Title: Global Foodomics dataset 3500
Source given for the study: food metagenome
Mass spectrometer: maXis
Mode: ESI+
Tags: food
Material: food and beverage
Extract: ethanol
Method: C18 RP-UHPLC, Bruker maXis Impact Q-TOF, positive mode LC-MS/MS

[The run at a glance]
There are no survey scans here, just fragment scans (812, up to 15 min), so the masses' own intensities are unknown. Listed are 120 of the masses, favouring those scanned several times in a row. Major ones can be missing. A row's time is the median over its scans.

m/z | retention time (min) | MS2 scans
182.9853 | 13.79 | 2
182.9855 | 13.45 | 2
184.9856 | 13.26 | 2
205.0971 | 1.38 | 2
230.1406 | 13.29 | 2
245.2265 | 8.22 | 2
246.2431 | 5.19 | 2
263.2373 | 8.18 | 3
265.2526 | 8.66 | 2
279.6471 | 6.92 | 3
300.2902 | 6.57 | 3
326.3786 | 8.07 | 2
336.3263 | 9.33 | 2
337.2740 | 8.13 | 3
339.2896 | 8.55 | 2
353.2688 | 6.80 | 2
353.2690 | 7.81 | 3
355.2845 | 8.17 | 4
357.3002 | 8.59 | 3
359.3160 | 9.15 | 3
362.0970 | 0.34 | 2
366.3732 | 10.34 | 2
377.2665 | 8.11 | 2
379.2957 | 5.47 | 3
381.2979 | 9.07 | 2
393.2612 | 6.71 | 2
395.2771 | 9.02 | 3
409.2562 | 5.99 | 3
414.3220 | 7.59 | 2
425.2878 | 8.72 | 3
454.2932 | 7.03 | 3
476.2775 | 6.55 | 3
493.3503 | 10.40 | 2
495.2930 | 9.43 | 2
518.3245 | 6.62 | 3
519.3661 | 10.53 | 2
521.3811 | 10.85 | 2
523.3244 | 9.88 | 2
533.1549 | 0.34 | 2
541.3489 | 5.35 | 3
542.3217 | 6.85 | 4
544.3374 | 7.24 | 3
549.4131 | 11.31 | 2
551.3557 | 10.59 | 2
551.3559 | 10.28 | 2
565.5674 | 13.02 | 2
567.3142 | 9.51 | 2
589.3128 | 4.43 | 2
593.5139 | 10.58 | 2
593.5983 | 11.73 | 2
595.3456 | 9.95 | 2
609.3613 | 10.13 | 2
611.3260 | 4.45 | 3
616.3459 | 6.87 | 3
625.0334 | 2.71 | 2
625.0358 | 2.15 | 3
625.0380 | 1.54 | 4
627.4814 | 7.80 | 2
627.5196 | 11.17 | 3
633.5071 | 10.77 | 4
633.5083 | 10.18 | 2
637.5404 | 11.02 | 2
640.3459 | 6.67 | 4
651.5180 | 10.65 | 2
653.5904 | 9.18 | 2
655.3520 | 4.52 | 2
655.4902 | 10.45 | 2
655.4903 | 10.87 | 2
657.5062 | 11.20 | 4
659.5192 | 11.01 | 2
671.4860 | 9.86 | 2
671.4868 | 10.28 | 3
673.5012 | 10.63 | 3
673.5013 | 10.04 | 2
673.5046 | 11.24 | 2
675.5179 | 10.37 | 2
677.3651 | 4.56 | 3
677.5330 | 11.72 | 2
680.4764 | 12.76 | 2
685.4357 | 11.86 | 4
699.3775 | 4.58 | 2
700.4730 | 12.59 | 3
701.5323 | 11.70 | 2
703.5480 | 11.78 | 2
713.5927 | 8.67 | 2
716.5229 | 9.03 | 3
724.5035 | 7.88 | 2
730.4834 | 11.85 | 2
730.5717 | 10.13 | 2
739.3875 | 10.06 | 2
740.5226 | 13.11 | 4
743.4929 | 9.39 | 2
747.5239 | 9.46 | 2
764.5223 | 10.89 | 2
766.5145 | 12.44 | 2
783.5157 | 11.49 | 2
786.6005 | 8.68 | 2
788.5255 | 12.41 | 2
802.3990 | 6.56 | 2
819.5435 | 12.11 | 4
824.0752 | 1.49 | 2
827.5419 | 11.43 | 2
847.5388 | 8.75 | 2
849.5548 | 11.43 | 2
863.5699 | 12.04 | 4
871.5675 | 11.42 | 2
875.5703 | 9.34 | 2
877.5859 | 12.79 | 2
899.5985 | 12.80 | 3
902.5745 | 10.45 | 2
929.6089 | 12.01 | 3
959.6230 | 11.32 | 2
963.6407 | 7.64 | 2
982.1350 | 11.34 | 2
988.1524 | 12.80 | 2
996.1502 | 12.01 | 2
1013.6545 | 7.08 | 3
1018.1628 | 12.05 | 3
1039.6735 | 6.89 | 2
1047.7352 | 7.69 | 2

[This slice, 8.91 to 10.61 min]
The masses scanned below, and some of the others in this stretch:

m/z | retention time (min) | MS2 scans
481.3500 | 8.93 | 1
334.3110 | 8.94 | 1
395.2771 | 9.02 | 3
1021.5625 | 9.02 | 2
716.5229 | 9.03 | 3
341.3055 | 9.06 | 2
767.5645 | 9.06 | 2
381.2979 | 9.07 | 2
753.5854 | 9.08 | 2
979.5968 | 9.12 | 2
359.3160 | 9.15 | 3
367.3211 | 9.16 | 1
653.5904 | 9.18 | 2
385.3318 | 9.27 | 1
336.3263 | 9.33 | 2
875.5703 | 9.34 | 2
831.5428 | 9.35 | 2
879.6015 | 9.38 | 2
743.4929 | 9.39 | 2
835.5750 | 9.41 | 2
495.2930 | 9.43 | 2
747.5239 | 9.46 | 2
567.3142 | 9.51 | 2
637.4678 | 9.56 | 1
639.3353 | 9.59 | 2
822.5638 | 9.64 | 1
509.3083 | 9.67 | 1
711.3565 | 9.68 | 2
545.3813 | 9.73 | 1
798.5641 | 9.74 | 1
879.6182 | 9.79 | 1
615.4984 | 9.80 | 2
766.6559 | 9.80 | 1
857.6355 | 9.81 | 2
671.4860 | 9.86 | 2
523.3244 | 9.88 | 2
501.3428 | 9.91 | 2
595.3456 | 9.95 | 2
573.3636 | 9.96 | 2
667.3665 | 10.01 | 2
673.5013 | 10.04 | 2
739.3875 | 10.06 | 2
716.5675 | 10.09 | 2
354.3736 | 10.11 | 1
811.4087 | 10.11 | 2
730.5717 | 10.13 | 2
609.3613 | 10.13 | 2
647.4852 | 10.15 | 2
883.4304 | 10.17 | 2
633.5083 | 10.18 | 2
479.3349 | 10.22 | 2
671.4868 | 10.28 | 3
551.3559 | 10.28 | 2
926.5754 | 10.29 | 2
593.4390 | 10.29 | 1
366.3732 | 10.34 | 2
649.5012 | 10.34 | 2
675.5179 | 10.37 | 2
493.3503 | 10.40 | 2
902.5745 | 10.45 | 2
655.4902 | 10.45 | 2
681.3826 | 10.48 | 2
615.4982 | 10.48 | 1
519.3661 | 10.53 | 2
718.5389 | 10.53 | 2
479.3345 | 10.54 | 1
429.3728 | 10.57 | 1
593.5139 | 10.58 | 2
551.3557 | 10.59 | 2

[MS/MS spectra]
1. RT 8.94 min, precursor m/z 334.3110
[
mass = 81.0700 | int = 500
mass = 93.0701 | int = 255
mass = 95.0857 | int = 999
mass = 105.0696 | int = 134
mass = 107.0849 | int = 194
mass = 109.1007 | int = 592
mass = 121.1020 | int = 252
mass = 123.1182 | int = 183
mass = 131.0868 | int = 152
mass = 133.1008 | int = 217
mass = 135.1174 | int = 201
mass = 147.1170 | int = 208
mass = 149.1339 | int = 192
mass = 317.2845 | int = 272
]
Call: The ion is C22H40NO+.
Peaks:
- 81.0700: C6H9+
- 93.0701: C7H9+
- 95.0857: C7H11+
- 105.0696: C8H9+
- 107.0849: C8H11+
- 109.1007: C8H13+
- 121.1020: C9H13+
- 133.1008: C10H13+
- 135.1174: C10H15+
- 147.1170: C11H15+
- 317.2845: C22H37O+ (loss of NH3)

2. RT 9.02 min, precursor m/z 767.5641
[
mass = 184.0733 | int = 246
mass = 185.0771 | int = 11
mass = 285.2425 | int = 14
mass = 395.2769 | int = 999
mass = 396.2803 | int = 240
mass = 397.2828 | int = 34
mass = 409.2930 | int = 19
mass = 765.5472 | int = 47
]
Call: Tentative composition C42H80NaO10+.
Peaks:
- 395.2769: C21H40NaO5+

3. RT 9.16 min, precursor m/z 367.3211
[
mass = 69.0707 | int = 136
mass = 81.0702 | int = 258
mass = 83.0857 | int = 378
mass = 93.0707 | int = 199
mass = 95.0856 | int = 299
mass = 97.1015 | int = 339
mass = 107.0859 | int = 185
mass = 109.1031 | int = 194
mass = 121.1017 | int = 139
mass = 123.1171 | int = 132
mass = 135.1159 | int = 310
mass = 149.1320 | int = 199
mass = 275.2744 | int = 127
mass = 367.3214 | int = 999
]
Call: Lipid MG 20:1 (C23H44O4, [M+H-H2O]+); chains and positions are not fixed.
Peaks:
- 69.0707: C5H9+
- 81.0702: C6H9+
- 83.0857: C6H11+
- 93.0707: C7H9+
- 95.0856: C7H11+
- 97.1015: C7H13+
- 107.0859: C8H11+
- 121.1017: C9H13+
- 123.1171: C9H15+
- 149.1320: C11H17+
- 275.2744: C20H35+ (loss of C3H8O3)
- 367.3214: C23H43O3+ precursor

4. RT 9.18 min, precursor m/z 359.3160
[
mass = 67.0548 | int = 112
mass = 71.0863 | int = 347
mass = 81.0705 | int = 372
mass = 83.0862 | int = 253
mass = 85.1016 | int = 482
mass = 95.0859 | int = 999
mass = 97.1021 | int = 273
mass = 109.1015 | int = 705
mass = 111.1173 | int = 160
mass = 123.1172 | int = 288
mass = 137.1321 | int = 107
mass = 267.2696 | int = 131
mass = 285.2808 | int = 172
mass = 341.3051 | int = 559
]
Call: MG 18:0, C21H42O4, [M+H]+ (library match).
Peaks:
- 67.0548: C5H7+
- 71.0863: C5H11+
- 81.0705: C6H9+
- 83.0862: C6H11+
- 85.1016: C6H13+
- 95.0859: C7H11+
- 97.1021: C7H13+
- 109.1015: C8H13+
- 111.1173: C8H15+
- 123.1172: C9H15+
- 137.1321: C10H17+
- 267.2696: C18H35O+ (loss of C3H8O3)
- 341.3051: C21H41O3+ (loss of H2O)

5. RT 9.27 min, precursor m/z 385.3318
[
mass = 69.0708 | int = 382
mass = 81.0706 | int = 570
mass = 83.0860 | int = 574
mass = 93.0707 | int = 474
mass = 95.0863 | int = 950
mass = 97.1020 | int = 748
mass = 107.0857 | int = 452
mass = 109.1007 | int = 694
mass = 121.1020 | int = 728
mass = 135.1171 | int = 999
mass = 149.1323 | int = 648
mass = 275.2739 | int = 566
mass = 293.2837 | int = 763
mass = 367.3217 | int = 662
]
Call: C23H45O4+; most likely C23H44O4 as [M+H]+. No structure assigned. Class: Glycerolipids.
Peaks:
- 69.0708: C5H9+
- 81.0706: C6H9+
- 83.0860: C6H11+
- 93.0707: C7H9+
- 95.0863: C7H11+
- 97.1020: C7H13+
- 107.0857: C8H11+
- 109.1007: C8H13+
- 121.1020: C9H13+
- 135.1171: C10H15+
- 149.1323: C11H17+
- 275.2739: C20H35+
- 293.2837: C20H37O+ (loss of C3H8O3)
- 367.3217: C23H43O3+ (loss of H2O)

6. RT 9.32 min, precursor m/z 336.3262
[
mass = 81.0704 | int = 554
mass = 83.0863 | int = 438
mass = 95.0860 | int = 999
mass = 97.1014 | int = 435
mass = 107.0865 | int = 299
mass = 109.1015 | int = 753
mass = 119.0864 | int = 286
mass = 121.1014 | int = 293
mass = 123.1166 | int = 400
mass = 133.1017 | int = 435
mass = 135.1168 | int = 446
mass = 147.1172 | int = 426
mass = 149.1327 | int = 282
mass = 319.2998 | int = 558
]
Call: C22H42NO+; most likely C22H41NO as [M+H]+. No structure assigned.
Peaks:
- 81.0704: C6H9+
- 83.0863: C6H11+
- 95.0860: C7H11+
- 97.1014: C7H13+
- 107.0865: C8H11+
- 109.1015: C8H13+
- 119.0864: C9H11+
- 121.1014: C9H13+
- 123.1166: C9H15+
- 133.1017: C10H13+
- 135.1168: C10H15+
- 147.1172: C11H15+
- 149.1327: C11H17+
- 319.2998: C22H39O+ (loss of NH3)

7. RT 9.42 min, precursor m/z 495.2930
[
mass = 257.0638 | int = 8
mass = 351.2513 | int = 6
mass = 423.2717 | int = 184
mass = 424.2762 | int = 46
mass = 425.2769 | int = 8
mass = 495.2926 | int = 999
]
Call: Tentative composition C25H44NaO8+. A better scan would help confirm this.
Peaks:
- 257.0638: C9H14NaO7+
- 423.2717: C22H40NaO6+ (loss of C3H4O2)
- 495.2926: C25H44NaO8+ precursor

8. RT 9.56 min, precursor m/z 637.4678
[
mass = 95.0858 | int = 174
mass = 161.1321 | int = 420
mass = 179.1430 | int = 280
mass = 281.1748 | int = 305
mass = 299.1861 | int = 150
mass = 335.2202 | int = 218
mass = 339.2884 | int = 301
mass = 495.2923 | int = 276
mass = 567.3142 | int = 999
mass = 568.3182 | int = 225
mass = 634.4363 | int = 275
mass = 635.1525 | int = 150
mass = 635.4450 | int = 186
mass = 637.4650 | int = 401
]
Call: Tentative composition C37H65O8+.

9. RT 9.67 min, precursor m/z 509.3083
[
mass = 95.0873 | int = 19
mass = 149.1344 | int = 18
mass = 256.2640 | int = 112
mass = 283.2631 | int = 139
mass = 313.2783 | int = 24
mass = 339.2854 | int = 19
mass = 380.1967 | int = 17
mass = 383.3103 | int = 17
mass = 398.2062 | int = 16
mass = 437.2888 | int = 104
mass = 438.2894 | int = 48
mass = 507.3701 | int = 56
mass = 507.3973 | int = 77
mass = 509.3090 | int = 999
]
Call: Not annotated.

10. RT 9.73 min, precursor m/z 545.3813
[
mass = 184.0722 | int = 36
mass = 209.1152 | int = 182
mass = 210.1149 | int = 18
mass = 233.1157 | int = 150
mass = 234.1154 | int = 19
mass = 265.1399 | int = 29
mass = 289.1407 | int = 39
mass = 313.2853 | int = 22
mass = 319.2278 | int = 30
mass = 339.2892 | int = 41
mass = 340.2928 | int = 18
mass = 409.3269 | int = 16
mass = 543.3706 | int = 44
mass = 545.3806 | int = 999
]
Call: Tentative composition C31H54NaO6+.
Peaks:
- 209.1152: C10H18NaO3+
- 233.1157: C12H18NaO3+
- 289.1407: C15H22NaO4+
- 319.2278: C20H31O3+
- 339.2892: C21H39O3+
- 545.3806: C31H54NaO6+ precursor

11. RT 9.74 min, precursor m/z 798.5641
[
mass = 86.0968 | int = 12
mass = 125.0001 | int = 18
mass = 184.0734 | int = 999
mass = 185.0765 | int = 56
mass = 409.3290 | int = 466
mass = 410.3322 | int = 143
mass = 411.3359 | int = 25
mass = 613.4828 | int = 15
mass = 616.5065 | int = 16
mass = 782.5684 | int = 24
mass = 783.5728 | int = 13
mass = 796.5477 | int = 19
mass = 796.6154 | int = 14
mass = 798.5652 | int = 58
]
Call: C44H81NO9P+; most likely C44H80NO9P as [M+H]+. No structure assigned.
Peaks:
- 184.0734: C5H15NO4P+
- 798.5652: C44H81NO9P+ precursor

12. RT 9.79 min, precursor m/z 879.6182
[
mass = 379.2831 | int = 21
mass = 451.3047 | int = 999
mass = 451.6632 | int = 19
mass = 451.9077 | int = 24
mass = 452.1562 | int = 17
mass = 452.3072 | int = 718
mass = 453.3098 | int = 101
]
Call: Tentative composition C48H88NaO12+. This ion alone may not settle the call.
Peaks:
- 451.3047: C24H44NaO6+

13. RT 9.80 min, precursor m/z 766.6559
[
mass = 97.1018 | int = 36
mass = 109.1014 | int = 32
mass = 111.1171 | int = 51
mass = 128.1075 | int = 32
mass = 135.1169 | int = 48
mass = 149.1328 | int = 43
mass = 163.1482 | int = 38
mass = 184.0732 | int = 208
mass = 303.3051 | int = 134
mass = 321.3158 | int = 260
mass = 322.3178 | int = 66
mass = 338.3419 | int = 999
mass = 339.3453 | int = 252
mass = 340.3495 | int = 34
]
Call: Tentative composition C46H88NO7+.
Peaks:
- 111.1171: C8H15+
- 135.1169: C10H15+
- 149.1328: C11H17+
- 303.3051: C22H39+
- 321.3158: C22H41O+
- 338.3419: C22H44NO+

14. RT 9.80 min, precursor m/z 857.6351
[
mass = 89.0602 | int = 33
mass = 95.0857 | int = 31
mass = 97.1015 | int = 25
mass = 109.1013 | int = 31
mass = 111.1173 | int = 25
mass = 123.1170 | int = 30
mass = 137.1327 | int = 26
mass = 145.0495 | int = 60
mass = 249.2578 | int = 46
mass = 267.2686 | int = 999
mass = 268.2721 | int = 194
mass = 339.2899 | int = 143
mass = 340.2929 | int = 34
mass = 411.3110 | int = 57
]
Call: Tentative composition C48H89O12+. Class: Carboxylic acids and derivatives.
Peaks:
- 145.0495: C6H9O4+
- 249.2578: C18H33+
- 267.2686: C18H35O+
- 339.2899: C21H39O3+
- 411.3110: C24H43O5+

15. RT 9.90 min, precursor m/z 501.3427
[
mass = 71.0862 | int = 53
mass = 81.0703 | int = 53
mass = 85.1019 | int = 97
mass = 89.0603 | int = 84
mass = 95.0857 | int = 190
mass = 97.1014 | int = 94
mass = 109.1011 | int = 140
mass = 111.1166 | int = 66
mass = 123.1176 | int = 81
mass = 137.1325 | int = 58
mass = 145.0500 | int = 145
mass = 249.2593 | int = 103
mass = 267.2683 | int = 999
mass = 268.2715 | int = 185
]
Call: Tentative composition C27H49O8+.
Chance of each structure for C27H48O8 [M+H]+:
- CC(C)CCCCCCCCCCCCCCC(=O)OC(C)C(=O)OC(C)C(=O)OC(C)C(=O)O, p=0.13
- CCCCCCCCCCCCCCCCCC(=O)OC(C)C(=O)OC(C)C(=O)OC(C)C(=O)O, p=0.12
- not listed, p=0.75
Peaks:
- 71.0862: C5H11+
- 81.0703: C6H9+
- 85.1019: C6H13+
- 95.0857: C7H11+
- 97.1014: C7H13+
- 109.1011: C8H13+
- 111.1166: C8H15+
- 123.1176: C9H15+
- 137.1325: C10H17+
- 145.0500: C6H9O4+
- 267.2683: C18H35O+

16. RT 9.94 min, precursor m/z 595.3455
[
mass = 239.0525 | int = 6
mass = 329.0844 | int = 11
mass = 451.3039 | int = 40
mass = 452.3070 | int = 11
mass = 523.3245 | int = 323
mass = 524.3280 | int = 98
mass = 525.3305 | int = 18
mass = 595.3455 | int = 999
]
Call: C30H52NaO10+; most likely C30H52O10 as [M+Na]+. No structure assigned. Class: Carboxylic acids and derivatives.
Chance of each structure for C30H52O10 [M+Na]+:
- CC(C)CCCCCCCCCCCCCCC(=O)OC(C)C(=O)OC(C)C(=O)OC(C)C(=O)OC(C)C(=O)O, p=0.23
- CCCCCCCCCCCCCCCCCC(=O)OC(C)C(=O)OC(C)C(=O)OC(C)C(=O)OC(C)C(=O)O, p=0.15
- not listed, p=0.62
Peaks:
- 451.3039: C24H44NaO6+
- 523.3245: C27H48NaO8+ (loss of C3H4O2)
- 595.3455: C30H52NaO10+ precursor

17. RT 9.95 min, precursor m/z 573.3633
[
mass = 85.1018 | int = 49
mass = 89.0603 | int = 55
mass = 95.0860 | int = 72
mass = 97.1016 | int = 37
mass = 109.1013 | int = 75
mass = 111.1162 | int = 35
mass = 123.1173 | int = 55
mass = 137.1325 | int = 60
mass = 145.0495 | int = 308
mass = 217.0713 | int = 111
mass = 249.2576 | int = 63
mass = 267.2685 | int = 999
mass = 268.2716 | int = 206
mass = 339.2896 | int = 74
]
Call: Comes out with scan 16, and the two masses fit one molecule, C30H52O10, as [M+Na]+ there and [M+H]+ here. [M+H]+ of C30H52O10; a weak lead is CC(C)CCCCCCCCCCCCCCC(=O)OC(C)C(=O)OC(C)C(=O)OC(C)C(=O)OC(C)C(=O)O or something close to it.
Chance of each structure for C30H52O10 [M+H]+:
- CC(C)CCCCCCCCCCCCCCC(=O)OC(C)C(=O)OC(C)C(=O)OC(C)C(=O)OC(C)C(=O)O, p=0.27
- CCCCCCCCCCCCCCCCCC(=O)OC(C)C(=O)OC(C)C(=O)OC(C)C(=O)OC(C)C(=O)O, p=0.19
- not listed, p=0.54
Peaks:
- 85.1018: C6H13+
- 89.0603: C4H9O2+
- 95.0860: C7H11+
- 109.1013: C8H13+
- 123.1173: C9H15+
- 137.1325: C10H17+
- 145.0495: C6H9O4+
- 217.0713: C9H13O6+
- 249.2576: C18H33+
- 267.2685: C18H35O+
- 339.2896: C21H39O3+

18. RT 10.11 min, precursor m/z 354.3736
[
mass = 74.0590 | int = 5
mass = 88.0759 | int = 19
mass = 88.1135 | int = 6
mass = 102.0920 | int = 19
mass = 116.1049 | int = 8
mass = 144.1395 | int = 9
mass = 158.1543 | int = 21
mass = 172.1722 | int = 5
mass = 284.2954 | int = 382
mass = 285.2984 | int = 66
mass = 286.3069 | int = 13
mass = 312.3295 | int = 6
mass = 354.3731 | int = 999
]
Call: C23H48NO+; most likely C23H47NO as [M+H]+. No structure assigned.
Peaks:
- 88.0759: C4H10NO+
- 102.0920: C5H12NO+
- 158.1543: C9H20NO+
- 284.2954: C18H38NO+ (loss of C5H10)
- 354.3731: C23H48NO+ precursor

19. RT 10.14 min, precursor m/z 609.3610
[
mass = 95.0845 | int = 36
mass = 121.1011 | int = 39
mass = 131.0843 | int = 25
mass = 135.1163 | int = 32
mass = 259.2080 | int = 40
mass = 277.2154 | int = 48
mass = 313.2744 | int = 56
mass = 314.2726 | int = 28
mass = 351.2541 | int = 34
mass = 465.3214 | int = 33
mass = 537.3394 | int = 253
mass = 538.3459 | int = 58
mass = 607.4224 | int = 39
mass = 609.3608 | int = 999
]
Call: Small ions: 121.1011 C9H13+.

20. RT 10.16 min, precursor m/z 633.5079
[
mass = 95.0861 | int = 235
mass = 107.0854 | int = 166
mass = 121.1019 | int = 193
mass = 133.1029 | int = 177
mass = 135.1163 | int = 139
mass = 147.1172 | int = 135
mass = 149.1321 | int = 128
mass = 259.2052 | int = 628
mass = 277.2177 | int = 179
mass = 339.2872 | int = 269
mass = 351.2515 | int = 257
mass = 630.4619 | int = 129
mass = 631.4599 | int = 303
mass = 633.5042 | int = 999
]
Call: Tentative composition C37H70NaO6+.
Peaks:
- 95.0861: C7H11+
- 107.0854: C8H11+
- 121.1019: C9H13+
- 135.1163: C10H15+
- 147.1172: C11H15+
- 149.1321: C11H17+
- 259.2052: C18H27O+
- 277.2177: C18H29O2+
- 339.2872: C19H40NaO3+
- 351.2515: C19H36NaO4+
- 633.5042: C37H70NaO6+ precursor

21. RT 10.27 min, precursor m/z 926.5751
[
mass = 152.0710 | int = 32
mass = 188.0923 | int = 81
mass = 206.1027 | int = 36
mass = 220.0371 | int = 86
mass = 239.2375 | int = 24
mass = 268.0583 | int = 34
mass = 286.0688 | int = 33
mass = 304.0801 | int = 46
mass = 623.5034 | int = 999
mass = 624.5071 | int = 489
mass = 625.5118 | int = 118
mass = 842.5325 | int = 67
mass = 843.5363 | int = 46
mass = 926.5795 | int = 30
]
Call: [M+H]+ of C49H84NO13P; a weak lead is CCC=CCC=CCC=CCC=CCC=CCC=CCCC(=O)OC(COC(=O)CCCCCCCCCCCCCCC)COP(=O)(O)OCCNCC1(O)OCC(O)C(O)C1O or something close to it. Class: Glycerophospholipids.
Peaks:
- 188.0923: C8H14NO4+
- 220.0371: C7H11NO5P+
- 304.0801: C8H19NO9P+
- 926.5795: C49H85NO13P+ precursor

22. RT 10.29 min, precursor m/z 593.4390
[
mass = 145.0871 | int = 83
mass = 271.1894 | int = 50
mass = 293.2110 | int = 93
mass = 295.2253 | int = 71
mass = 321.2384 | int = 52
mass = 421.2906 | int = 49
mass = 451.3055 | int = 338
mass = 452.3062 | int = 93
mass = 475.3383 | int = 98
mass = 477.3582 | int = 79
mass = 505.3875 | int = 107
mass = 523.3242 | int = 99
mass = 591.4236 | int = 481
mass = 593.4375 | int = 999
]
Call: Tentative composition C33H62NaO7+. A better scan would help confirm this.

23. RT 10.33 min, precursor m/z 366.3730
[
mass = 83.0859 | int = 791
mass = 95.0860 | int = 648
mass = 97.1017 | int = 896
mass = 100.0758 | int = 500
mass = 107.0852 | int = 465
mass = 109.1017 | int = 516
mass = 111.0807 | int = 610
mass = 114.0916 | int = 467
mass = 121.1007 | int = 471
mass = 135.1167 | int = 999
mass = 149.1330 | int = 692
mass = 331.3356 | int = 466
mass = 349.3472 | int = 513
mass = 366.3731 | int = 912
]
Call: Tentatively the lipid FA 24:1 amide (C24H47NO, [M+H]+).
Peaks:
- 83.0859: C6H11+
- 95.0860: C7H11+
- 97.1017: C7H13+
- 100.0758: C5H10NO+
- 107.0852: C8H11+
- 109.1017: C8H13+
- 111.0807: C7H11O+
- 114.0916: C6H12NO+
- 121.1007: C9H13+
- 135.1167: C10H15+
- 149.1330: C11H17+
- 331.3356: C24H43+ (loss of H2O + NH3)
- 349.3472: C24H45O+ (loss of NH3)
- 366.3731: C24H48NO+ precursor

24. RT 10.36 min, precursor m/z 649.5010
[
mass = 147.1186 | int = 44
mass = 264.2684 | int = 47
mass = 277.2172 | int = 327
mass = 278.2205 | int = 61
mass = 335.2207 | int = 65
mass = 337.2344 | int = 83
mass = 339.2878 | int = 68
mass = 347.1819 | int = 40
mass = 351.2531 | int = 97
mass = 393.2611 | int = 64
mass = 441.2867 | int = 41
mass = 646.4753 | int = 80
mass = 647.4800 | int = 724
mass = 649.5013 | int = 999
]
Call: Tentative composition C37H70NaO7+. A better scan would help confirm this.

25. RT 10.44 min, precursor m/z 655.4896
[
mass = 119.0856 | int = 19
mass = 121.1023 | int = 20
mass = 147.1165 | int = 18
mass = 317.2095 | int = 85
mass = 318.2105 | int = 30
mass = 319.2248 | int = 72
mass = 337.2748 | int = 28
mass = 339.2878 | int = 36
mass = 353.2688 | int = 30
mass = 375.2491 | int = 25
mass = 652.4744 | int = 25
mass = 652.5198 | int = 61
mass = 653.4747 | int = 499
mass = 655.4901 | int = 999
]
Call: Tentative composition C39H68NaO6+. A better scan would help confirm this.

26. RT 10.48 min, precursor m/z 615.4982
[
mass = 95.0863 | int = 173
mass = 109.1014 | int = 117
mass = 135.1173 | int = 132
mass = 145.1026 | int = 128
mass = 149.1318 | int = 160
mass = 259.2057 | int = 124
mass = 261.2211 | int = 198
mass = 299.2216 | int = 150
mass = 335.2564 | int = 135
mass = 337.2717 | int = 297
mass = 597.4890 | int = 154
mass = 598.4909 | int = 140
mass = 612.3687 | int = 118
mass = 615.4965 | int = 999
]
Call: The ion is C39H67O5+.
Peaks:
- 95.0863: C7H11+
- 109.1014: C8H13+
- 135.1173: C10H15+
- 149.1318: C11H17+
- 259.2057: C18H27O+
- 261.2211: C18H29O+
- 299.2216: C17H31O4+
- 597.4890: C39H65O4+ (loss of H2O)
- 615.4965: C39H67O5+ precursor

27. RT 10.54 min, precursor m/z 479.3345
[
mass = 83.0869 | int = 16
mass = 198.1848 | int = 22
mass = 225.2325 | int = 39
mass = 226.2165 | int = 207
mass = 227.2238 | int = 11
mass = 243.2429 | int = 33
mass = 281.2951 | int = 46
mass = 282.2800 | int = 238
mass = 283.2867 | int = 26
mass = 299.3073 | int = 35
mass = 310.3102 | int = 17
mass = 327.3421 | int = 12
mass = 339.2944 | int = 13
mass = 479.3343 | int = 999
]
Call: Not annotated.

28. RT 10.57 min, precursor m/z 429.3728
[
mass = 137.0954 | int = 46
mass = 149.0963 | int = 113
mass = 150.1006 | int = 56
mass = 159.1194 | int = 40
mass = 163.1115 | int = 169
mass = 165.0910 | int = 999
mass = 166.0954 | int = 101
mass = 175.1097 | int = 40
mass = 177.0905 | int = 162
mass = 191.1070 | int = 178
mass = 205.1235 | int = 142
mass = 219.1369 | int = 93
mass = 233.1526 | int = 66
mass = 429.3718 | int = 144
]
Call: The ion is C29H49O2+. A better scan would help confirm this.
Chance of each structure for C29H48O2 [M+H]+:
- Cc1c(C)c2c(c(C)c1O)CCC(C)(C=CCC(C)CCCC(C)CCCC(C)C)O2, p=0.23
- not listed, p=0.77
Peaks:
- 137.0954: C9H13O+
- 149.0963: C10H13O+
- 163.1115: C11H15O+
- 165.0910: C10H13O2+
- 177.0905: C11H13O2+
- 191.1070: C12H15O2+
- 205.1235: C13H17O2+
- 429.3718: C29H49O2+ precursor

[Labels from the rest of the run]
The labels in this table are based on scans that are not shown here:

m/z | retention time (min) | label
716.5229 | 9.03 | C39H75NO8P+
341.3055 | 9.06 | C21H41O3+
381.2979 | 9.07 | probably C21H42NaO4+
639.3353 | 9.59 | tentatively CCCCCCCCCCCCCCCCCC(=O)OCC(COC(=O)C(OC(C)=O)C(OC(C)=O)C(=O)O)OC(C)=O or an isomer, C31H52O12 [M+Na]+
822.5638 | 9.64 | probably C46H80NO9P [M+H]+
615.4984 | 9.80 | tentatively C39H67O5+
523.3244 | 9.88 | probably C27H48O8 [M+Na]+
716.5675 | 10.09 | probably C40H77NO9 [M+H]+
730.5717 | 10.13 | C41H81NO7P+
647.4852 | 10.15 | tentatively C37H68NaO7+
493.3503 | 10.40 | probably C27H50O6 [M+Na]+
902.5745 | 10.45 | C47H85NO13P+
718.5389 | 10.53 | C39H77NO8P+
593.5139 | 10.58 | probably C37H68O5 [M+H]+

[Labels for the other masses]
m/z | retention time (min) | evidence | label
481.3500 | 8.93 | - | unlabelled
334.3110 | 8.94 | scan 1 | C22H40NO+
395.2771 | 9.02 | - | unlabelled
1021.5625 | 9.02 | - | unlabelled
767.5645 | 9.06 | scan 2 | tentatively C42H80NaO10+
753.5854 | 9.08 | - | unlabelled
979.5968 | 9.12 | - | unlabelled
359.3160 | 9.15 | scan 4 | putatively MG 18:0, C21H42O4 [M+H]+
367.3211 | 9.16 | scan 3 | MG 20:1, C23H44O4 [M+H-H2O]+
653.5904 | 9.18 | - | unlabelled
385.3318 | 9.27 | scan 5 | probably C23H44O4 [M+H]+
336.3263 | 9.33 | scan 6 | probably C22H41NO [M+H]+
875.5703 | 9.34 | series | likely a PEG-type polymer or detergent, in a series with steps of C2H4O
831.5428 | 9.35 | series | likely a PEG-type polymer or detergent, in a series with steps of C2H4O
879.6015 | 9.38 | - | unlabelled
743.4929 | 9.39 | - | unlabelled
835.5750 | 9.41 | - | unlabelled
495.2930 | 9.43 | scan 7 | tentatively C25H44NaO8+
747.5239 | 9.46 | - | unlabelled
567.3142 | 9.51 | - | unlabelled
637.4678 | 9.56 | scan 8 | tentatively C37H65O8+
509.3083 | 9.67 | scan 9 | unlabelled
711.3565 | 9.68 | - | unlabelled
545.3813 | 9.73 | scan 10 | tentatively C31H54NaO6+
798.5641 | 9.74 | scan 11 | probably C44H80NO9P [M+H]+
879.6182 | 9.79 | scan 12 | tentatively C48H88NaO12+
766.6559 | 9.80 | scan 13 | tentatively C46H88NO7+
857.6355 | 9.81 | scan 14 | tentatively C48H89O12+
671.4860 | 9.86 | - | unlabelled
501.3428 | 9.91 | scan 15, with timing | probably [M+H]+ of the molecule that gives 523.3244 (C27H48O8)
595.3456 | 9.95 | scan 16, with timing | probably [M+Na]+ of the molecule that gives 573.3636 (C30H52O10)
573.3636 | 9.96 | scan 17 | tentatively CC(C)CCCCCCCCCCCCCCC(=O)OC(C)C(=O)OC(C)C(=O)OC(C)C(=O)OC(C)C(=O)O or an isomer, C30H52O10 [M+H]+
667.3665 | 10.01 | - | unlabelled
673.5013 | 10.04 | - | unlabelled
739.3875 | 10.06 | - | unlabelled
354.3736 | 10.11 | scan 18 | probably C23H47NO [M+H]+
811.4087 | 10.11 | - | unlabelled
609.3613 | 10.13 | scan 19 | unlabelled
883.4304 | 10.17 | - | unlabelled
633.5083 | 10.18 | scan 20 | tentatively C37H70NaO6+
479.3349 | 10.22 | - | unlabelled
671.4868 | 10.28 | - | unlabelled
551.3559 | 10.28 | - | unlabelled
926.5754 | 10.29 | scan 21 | tentatively CCC=CCC=CCC=CCC=CCC=CCC=CCCC(=O)OC(COC(=O)CCCCCCCCCCCCCCC)COP(=O)(O)OCCNCC1(O)OCC(O)C(O)C1O or an isomer, C49H84NO13P [M+H]+
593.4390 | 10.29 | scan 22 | tentatively C33H62NaO7+
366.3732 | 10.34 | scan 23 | tentatively FA 24:1 amide, C24H47NO [M+H]+, usually a lab contaminant
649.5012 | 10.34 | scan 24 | tentatively C37H70NaO7+
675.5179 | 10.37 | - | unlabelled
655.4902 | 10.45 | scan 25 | tentatively C39H68NaO6+
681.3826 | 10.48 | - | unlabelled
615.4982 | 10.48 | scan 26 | C39H67O5+
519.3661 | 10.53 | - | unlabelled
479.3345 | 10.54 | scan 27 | unlabelled
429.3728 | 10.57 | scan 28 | probably C29H49O2+
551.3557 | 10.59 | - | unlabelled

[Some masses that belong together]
- At 9.88 min, 2 masses probably come from one molecule, C27H48O8: 523.3244 [M+Na]+ and 501.3428 [M+H]+.
- At 9.96 min, 2 masses probably come from one molecule, tentatively CC(C)CCCCCCCCCCCCCCC(=O)OC(C)C(=O)OC(C)C(=O)OC(C)C(=O)OC(C)C(=O)O or an isomer (C30H52O10): 573.3636 [M+H]+ and 595.3456 [M+Na]+.